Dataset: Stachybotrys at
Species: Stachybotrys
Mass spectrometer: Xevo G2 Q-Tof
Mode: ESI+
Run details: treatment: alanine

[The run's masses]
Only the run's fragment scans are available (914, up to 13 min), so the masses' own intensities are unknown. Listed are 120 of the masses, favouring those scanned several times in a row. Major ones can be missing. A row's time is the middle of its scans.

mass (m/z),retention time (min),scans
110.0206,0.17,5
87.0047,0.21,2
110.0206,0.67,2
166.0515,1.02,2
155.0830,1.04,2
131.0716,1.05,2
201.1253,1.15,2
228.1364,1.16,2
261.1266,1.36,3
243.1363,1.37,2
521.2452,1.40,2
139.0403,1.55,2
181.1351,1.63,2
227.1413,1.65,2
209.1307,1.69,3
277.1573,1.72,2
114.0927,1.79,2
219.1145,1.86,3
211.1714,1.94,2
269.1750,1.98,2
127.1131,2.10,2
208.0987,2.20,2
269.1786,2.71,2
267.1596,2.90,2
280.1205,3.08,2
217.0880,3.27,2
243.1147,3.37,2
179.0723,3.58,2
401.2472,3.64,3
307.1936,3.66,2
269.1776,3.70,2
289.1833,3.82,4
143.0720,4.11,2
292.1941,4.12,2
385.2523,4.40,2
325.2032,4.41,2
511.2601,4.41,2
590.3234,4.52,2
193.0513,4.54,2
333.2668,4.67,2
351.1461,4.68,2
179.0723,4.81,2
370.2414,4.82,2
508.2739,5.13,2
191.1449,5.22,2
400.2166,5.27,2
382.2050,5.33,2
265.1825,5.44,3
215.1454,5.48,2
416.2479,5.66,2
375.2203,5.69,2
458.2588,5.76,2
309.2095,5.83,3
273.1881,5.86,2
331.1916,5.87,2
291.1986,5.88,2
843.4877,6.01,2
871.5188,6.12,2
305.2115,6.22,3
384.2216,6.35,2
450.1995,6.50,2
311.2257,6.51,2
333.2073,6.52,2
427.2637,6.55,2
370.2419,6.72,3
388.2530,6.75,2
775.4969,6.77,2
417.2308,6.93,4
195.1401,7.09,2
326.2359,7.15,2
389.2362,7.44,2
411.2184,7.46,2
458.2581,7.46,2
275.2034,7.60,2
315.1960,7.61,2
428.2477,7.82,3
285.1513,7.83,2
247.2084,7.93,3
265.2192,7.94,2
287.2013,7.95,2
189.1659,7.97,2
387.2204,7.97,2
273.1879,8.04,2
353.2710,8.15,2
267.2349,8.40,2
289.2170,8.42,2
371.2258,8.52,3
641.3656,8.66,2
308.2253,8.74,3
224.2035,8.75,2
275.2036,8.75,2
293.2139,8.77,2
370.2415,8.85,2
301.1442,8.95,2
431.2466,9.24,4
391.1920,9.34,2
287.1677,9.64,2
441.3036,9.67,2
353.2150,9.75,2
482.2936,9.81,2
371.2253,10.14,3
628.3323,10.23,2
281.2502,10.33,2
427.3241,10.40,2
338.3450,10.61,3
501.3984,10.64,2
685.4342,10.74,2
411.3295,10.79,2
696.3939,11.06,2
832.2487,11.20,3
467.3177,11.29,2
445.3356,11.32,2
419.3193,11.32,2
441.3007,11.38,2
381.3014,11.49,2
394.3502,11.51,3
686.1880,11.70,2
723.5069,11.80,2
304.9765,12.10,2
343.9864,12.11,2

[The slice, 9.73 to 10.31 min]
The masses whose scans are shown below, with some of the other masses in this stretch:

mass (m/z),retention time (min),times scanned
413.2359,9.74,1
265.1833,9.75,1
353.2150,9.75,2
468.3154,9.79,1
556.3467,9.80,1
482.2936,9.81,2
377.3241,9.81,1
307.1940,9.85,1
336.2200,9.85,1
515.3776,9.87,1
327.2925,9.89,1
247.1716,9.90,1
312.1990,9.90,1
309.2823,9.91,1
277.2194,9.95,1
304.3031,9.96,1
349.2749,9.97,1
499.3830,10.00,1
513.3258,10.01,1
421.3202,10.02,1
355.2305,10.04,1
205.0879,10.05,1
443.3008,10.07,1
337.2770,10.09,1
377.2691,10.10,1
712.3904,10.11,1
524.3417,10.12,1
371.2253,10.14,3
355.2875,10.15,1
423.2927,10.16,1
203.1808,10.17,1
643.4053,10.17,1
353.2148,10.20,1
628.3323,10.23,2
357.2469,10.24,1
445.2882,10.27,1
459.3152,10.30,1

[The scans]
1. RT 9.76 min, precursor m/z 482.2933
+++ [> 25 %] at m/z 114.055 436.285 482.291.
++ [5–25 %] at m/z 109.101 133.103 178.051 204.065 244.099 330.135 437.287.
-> Likely formula C29H39NO5 ([M+H]+, ion C29H40NO5+).
Annotated peaks: 109.101: C8H13+; 114.055: C5H8NO2+; 178.051: C9H8NO3+; 204.065: C11H10NO3+; 436.285: C28H38NO3+; 482.291: C29H40NO5+ (precursor)
Structure candidates for C29H41NO6 [M+H-H2O]+, most likely first: SMTP-5, CC(C)=CCCC(C)=CCCC1(C)Oc2c(c(O)cc3c2CN(C(CC(C)C)C(=O)O)C3=O)CC1O (11%); none of these (89%)

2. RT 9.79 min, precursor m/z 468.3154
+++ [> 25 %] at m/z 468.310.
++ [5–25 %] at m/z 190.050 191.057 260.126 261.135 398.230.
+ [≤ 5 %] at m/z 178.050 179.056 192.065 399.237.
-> Ranked ion formulas (unconfirmed): C29H42NO4+, score 0.62. Top candidate: [M+H]+ of C29H41NO4. If C29H42NO4+: peaks explained: 398.230 C24H32NO4+, 260.126 C15H18NO3+, 192.065 C10H10NO3+, 190.050 C10H8NO3+, 178.050 C9H8NO3+.

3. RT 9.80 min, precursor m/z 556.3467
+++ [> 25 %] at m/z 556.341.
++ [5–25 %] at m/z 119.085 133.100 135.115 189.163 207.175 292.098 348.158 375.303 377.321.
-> Ranked ion formulas (unconfirmed): C36H46NO4+, score 0.78. If C36H46NO4+: assigned ions: 377.321 C28H41+, 375.303 C28H39+, 348.158 C22H22NO3+, 292.098 C18H14NO3+, 207.175 C14H23O+, 189.163 C14H21+, 135.115 C10H15+, 133.100 C10H13+, 119.085 C9H11+.

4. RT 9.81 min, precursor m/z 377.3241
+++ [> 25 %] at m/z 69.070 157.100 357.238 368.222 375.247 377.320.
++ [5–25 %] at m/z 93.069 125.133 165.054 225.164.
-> The ion is C28H41+. This scan alone may not settle the call.

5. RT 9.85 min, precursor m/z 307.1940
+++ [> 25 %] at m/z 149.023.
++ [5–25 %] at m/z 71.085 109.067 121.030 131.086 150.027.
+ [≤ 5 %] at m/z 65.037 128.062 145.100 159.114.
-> Likely formula C18H26O4 ([M+H]+, ion C18H27O4+). This scan alone may not settle the call.
Annotated peaks: 71.085: C5H11+; 131.086: C10H11+; 145.100: C11H13+; 149.023: C8H5O3+

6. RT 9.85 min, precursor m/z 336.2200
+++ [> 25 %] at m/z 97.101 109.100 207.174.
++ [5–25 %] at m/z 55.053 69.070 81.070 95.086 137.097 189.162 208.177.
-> The ion is C19H30NO4+.
Annotated peaks: 55.053: C4H7+; 69.070: C5H9+; 81.070: C6H9+; 95.086: C7H11+; 97.101: C7H13+; 137.097: C9H13O+; 189.162: C14H21+; 207.174: C14H23O+

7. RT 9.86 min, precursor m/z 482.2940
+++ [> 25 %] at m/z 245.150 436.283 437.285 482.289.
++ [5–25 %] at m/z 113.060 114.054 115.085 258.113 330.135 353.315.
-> Likely formula C29H39NO5 ([M+H]+, ion C29H40NO5+). This scan alone may not settle the call.
Annotated peaks: 113.060: C6H9O2+; 114.054: C5H8NO2+; 258.113: C15H16NO3+; 330.135: C18H20NO5+; 436.283: C28H38NO3+; 482.289: C29H40NO5+ (precursor)

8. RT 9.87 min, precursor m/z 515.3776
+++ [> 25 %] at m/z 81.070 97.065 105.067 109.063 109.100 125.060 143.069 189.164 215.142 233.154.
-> Ion formula probably C32H51O5+.
Annotated peaks: 81.070: C6H9+; 97.065: C6H9O+; 109.100: C8H13+; 125.060: C7H9O2+; 143.069: C7H11O3+; 189.164: C14H21+; 215.142: C15H19O+; 233.154: C15H21O2+

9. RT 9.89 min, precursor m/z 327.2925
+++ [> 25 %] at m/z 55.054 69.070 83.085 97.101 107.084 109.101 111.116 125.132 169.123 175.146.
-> Likely formula C20H38O3 ([M+H]+, ion C20H39O3+).
Annotated peaks: 55.054: C4H7+; 69.070: C5H9+; 83.085: C6H11+; 97.101: C7H13+; 107.084: C8H11+; 109.101: C8H13+; 111.116: C8H15+; 125.132: C9H17+

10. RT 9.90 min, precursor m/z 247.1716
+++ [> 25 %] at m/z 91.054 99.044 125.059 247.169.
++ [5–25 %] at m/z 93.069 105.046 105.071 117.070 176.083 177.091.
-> The ion is C16H23O2+.
Annotated peaks: 91.054: C7H7+; 93.069: C7H9+; 99.044: C5H7O2+; 117.070: C9H9+; 125.059: C7H9O2+; 176.083: C11H12O2+•; 177.091: C11H13O2+; 247.169: C16H23O2+ (precursor)

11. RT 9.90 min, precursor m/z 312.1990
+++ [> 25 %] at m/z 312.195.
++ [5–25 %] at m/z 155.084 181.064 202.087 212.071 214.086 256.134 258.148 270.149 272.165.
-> Likely formula C20H25NO2 ([M+H]+, ion C20H26NO2+).
Annotated peaks: 155.084: C12H11+; 181.064: C13H9O+; 202.087: C12H12NO2+; 212.071: C13H10NO2+; 214.086: C13H12NO2+; 256.134: C16H18NO2+; 258.148: C16H20NO2+; 270.149: C17H20NO2+; 272.165: C17H22NO2+; 312.195: C20H26NO2+ (precursor)
Structure candidates for C20H25NO2 [M+H]+, most likely first: Ketorfanol, O=C1CCC2C3Cc4cccc(O)c4C2(CCN3CC2CC2)C1 (10%); O=C1CCC2C3Cc4ccc(O)cc4C2(CCN3CC2CC2)C1 (5%); none of these (85%)

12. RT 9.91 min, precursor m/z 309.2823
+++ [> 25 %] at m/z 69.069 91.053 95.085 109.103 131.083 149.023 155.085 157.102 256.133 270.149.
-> By mass alone: 95.085 C7H11+, 69.069 C5H9+.

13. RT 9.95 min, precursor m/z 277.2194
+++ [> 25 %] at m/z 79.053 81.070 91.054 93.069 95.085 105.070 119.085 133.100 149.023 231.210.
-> The ion is C18H29O2+.
Annotated peaks: 79.053: C6H7+; 81.070: C6H9+; 91.054: C7H7+; 93.069: C7H9+; 95.085: C7H11+; 105.070: C8H9+; 119.085: C9H11+; 133.100: C10H13+; 231.210: C17H27+

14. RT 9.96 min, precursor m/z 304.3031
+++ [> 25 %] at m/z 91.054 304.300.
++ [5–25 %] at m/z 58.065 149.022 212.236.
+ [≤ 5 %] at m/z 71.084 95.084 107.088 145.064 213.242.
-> The ion is C21H38N+. This scan alone may not settle the call.
Annotated peaks: 58.065: C3H8N+; 91.054: C7H7+; 95.084: C7H11+; 212.236: C14H30N+; 304.300: C21H38N+ (precursor)

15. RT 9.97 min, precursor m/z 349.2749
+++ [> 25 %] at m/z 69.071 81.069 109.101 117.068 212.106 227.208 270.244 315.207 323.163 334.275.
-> Ion formula probably C20H38NaO3+. Another ion of the same compound would help confirm this.

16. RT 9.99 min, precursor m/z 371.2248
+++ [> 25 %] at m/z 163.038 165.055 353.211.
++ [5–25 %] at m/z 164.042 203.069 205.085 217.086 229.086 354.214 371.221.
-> The ion is C23H31O4+.
Annotated peaks: 163.038: C9H7O3+; 165.055: C9H9O3+; 203.069: C12H11O3+; 205.085: C12H13O3+; 217.086: C13H13O3+; 229.086: C14H13O3+; 353.211: C23H29O3+; 371.221: C23H31O4+ (precursor)
Structure candidates, most likely first: Daurichromenic acid, CC(C)=CCCC(C)=CCCC1(C)C=Cc2c(cc(C)c(C(=O)O)c2O)O1 as [M+H]+ (10%); CC(C)=CCCC(C)=CCCC1(C)Oc2c(C=O)c(CO)cc(O)c2CC1O as [M+H-H2O]+ (10%); none of these (80%)

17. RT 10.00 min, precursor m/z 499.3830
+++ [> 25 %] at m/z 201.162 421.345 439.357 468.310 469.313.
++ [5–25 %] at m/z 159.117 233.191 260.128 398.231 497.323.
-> The ion is C32H51O4+. Some main peaks are unassigned, so the spectrum may be mixed.

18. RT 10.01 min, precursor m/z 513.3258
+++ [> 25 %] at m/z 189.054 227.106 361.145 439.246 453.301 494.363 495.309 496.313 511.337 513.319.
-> Ion formula probably C31H45O6+.
Annotated peaks: 189.054: C11H9O3+; 227.106: C15H15O2+; 439.246: C27H35O5+; 453.301: C29H41O4+; 495.309: C31H43O5+; 513.319: C31H45O6+ (precursor)
Structure candidates for C31H44O6 [M+H]+, most likely first: Glyuranolide, COC(=O)C12CCC3(C)C4CC(C)(CC3C1=CC(=O)C1C3(C)CCC(O)C(C)(C)C3CCC12C)C(=O)O4 (38%); none of these (62%)

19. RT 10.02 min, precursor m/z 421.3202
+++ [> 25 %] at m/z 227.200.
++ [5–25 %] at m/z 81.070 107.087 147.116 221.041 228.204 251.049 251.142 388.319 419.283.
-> Likely formula C22H44O7 ([M+H]+, ion C22H45O7+).
Annotated peaks: 81.070: C6H9+; 147.116: C11H15+; 227.200: C14H27O2+
Structure candidates for C22H44O7 [M+H]+, most likely first: CCCCCCCCCCCC(=O)OCCOCCOCCOCCOCCO (38%); none of these (62%)

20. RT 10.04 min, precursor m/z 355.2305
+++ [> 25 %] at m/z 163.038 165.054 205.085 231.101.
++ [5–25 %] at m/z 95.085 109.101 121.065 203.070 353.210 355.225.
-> [M+H]+ of C23H30O3; probably CC(C)=CCCC(C)=CCCC1(C)C=Cc2c(O)cc(C)c(C=O)c2O1 or a near isomer.
Annotated peaks: 95.085: C7H11+; 109.101: C8H13+; 121.065: C8H9O+; 163.038: C9H7O3+; 165.054: C9H9O3+; 203.070: C12H11O3+; 205.085: C12H13O3+; 231.101: C14H15O3+; 355.225: C23H31O3+ (precursor)

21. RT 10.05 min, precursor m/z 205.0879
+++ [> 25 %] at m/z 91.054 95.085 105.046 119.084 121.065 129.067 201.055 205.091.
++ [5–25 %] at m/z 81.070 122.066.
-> Likely formula C12H12O3 ([M+H]+, ion C12H13O3+).

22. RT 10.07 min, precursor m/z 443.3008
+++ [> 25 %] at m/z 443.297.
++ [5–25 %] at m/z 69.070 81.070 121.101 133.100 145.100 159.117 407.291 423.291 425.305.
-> Comes out with scan 19, and the two masses fit one molecule, C22H44O7, as [M+H]+ there and [M+Na]+ here. The ion is then C22H44NaO7+.
Annotated peaks: 69.070: C5H9+; 81.070: C6H9+; 121.101: C9H13+; 145.100: C11H13+; 159.117: C12H15+; 443.297: C22H44NaO7+ (precursor)

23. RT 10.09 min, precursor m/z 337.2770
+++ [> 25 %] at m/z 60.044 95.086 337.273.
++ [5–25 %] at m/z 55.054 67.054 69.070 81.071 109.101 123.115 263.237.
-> Ion formula probably C21H37O3+.
Annotated peaks: 55.054: C4H7+; 67.054: C5H7+; 69.070: C5H9+; 81.071: C6H9+; 95.086: C7H11+; 109.101: C8H13+; 263.237: C18H31O+; 337.273: C21H37O3+ (precursor)
Structure candidates for C21H36O3 [M+H]+, most likely first: Pregnanetriol, CC(O)C1(O)CCC2C3CCC4CC(O)CCC4(C)C3CCC21C (10%); 2-oxopropyl (9Z,12Z)-octadeca-9,12-dienoate, CCCCCC=CCC=CCCCCCCCC(=O)OCC(C)=O (4%); none of these (86%)

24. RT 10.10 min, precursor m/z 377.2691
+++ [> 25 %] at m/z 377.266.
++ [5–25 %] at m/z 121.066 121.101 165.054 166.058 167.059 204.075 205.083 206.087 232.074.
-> The ion is C21H38NaO4+. Another ion of the same compound would help confirm this.

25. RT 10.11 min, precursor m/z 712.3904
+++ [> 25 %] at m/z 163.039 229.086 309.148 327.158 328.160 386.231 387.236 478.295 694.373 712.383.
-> Mass differences fit H2O to 694.373. Ranked ion formulas (unconfirmed): C43H54NO8+, score 0.11.

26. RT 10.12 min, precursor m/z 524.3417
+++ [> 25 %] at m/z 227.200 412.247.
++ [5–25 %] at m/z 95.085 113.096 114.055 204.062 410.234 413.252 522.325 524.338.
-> By mass alone: 114.055 C5H8NO2+, 95.085 C7H11+.

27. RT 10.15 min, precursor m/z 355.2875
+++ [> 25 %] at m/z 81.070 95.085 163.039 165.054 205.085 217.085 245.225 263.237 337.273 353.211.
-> The ion is C21H39O4+.

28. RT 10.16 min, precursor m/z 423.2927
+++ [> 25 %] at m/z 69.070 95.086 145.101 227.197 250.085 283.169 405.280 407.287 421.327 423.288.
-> Ion formula probably C28H39O3+.

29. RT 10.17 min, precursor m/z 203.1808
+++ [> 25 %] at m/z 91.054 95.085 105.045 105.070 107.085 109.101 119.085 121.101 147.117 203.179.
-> The ion is C15H23+.
Annotated peaks: 91.054: C7H7+; 95.085: C7H11+; 105.070: C8H9+; 107.085: C8H11+; 109.101: C8H13+; 119.085: C9H11+; 121.101: C9H13+; 147.117: C11H15+; 203.179: C15H23+ (precursor)

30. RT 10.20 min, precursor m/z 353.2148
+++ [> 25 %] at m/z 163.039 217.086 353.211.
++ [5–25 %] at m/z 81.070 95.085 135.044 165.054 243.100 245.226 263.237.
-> The ion is C23H29O3+. Another ion of the same compound would help confirm this.
Annotated peaks: 81.070: C6H9+; 95.085: C7H11+; 135.044: C8H7O2+; 163.039: C9H7O3+; 165.054: C9H9O3+; 217.086: C13H13O3+; 243.100: C15H15O3+; 353.211: C23H29O3+ (precursor)

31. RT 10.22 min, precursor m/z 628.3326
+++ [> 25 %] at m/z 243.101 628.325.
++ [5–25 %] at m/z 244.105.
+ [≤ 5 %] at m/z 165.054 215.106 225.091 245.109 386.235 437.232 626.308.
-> Ranked ion formulas (unconfirmed): C31H51NO10P+, score 0.10.

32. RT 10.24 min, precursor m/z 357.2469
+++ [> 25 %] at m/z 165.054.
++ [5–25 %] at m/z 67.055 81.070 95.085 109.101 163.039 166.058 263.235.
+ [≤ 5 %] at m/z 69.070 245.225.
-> Likely formula C23H32O3 ([M+H]+, ion C23H33O3+).
Annotated peaks: 67.055: C5H7+; 69.070: C5H9+; 81.070: C6H9+; 95.085: C7H11+; 109.101: C8H13+; 163.039: C9H7O3+; 165.054: C9H9O3+; 245.225: C18H29+
Structure candidates for C23H32O3 [M+H]+, most likely first: CC(C)=CCCC(C)=CCCC(C)=CCc1c(O)cc(C)c(C=O)c1O (9%); 1-Formylneogrifolin, CC(C)=CCCC(C)=CCCC(C)=CCc1c(C)c(C=O)cc(O)c1O (5%); none of these (86%)

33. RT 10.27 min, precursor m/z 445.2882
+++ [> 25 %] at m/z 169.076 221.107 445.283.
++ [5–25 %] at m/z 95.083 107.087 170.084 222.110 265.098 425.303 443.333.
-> No annotation.

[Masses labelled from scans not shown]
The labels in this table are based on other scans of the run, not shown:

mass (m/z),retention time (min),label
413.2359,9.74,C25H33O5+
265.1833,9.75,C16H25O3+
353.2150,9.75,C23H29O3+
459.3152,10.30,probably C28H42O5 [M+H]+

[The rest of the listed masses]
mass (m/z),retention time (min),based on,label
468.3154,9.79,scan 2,not assigned
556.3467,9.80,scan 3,not assigned
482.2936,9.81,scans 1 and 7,probably C29H39NO5 [M+H]+
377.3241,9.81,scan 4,probably C28H41+
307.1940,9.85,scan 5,probably C18H26O4 [M+H]+
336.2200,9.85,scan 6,C19H30NO4+
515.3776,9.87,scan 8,tentatively C32H51O5+
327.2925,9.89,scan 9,probably C20H38O3 [M+H]+
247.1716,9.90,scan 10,C16H23O2+
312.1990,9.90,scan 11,probably C20H25NO2 [M+H]+
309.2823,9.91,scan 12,not assigned
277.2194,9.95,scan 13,C18H29O2+
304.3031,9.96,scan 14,probably C21H38N+
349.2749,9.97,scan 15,tentatively C20H38NaO3+
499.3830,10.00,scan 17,probably C32H51O4+ (the spectrum may be mixed)
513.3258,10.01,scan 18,tentatively C31H45O6+
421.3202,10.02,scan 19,probably C22H44O7 [M+H]+
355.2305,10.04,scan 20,"likely CC(C)=CCCC(C)=CCCC1(C)C=Cc2c(O)cc(C)c(C=O)c2O1 or an isomer, C23H30O3 [M+H]+"
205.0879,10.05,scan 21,probably C12H12O3 [M+H]+
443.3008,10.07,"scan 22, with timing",probably [M+Na]+ of the molecule that gives 421.3202 (C22H44O7)
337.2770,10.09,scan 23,tentatively C21H37O3+
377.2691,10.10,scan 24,probably C21H38NaO4+
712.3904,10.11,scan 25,not assigned
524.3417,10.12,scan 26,not assigned
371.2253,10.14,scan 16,C23H31O4+
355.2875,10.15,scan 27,probably C21H39O4+
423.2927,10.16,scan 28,tentatively C28H39O3+
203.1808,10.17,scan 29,C15H23+
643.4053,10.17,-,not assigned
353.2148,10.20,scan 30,probably C23H29O3+
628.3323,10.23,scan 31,not assigned
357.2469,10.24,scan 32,probably C23H32O3 [M+H]+
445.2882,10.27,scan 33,not assigned

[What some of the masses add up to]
- At 10.02 min, 2 masses probably come from one molecule, C22H44O7: 421.3202 [M+H]+ and 443.3008 [M+Na]+.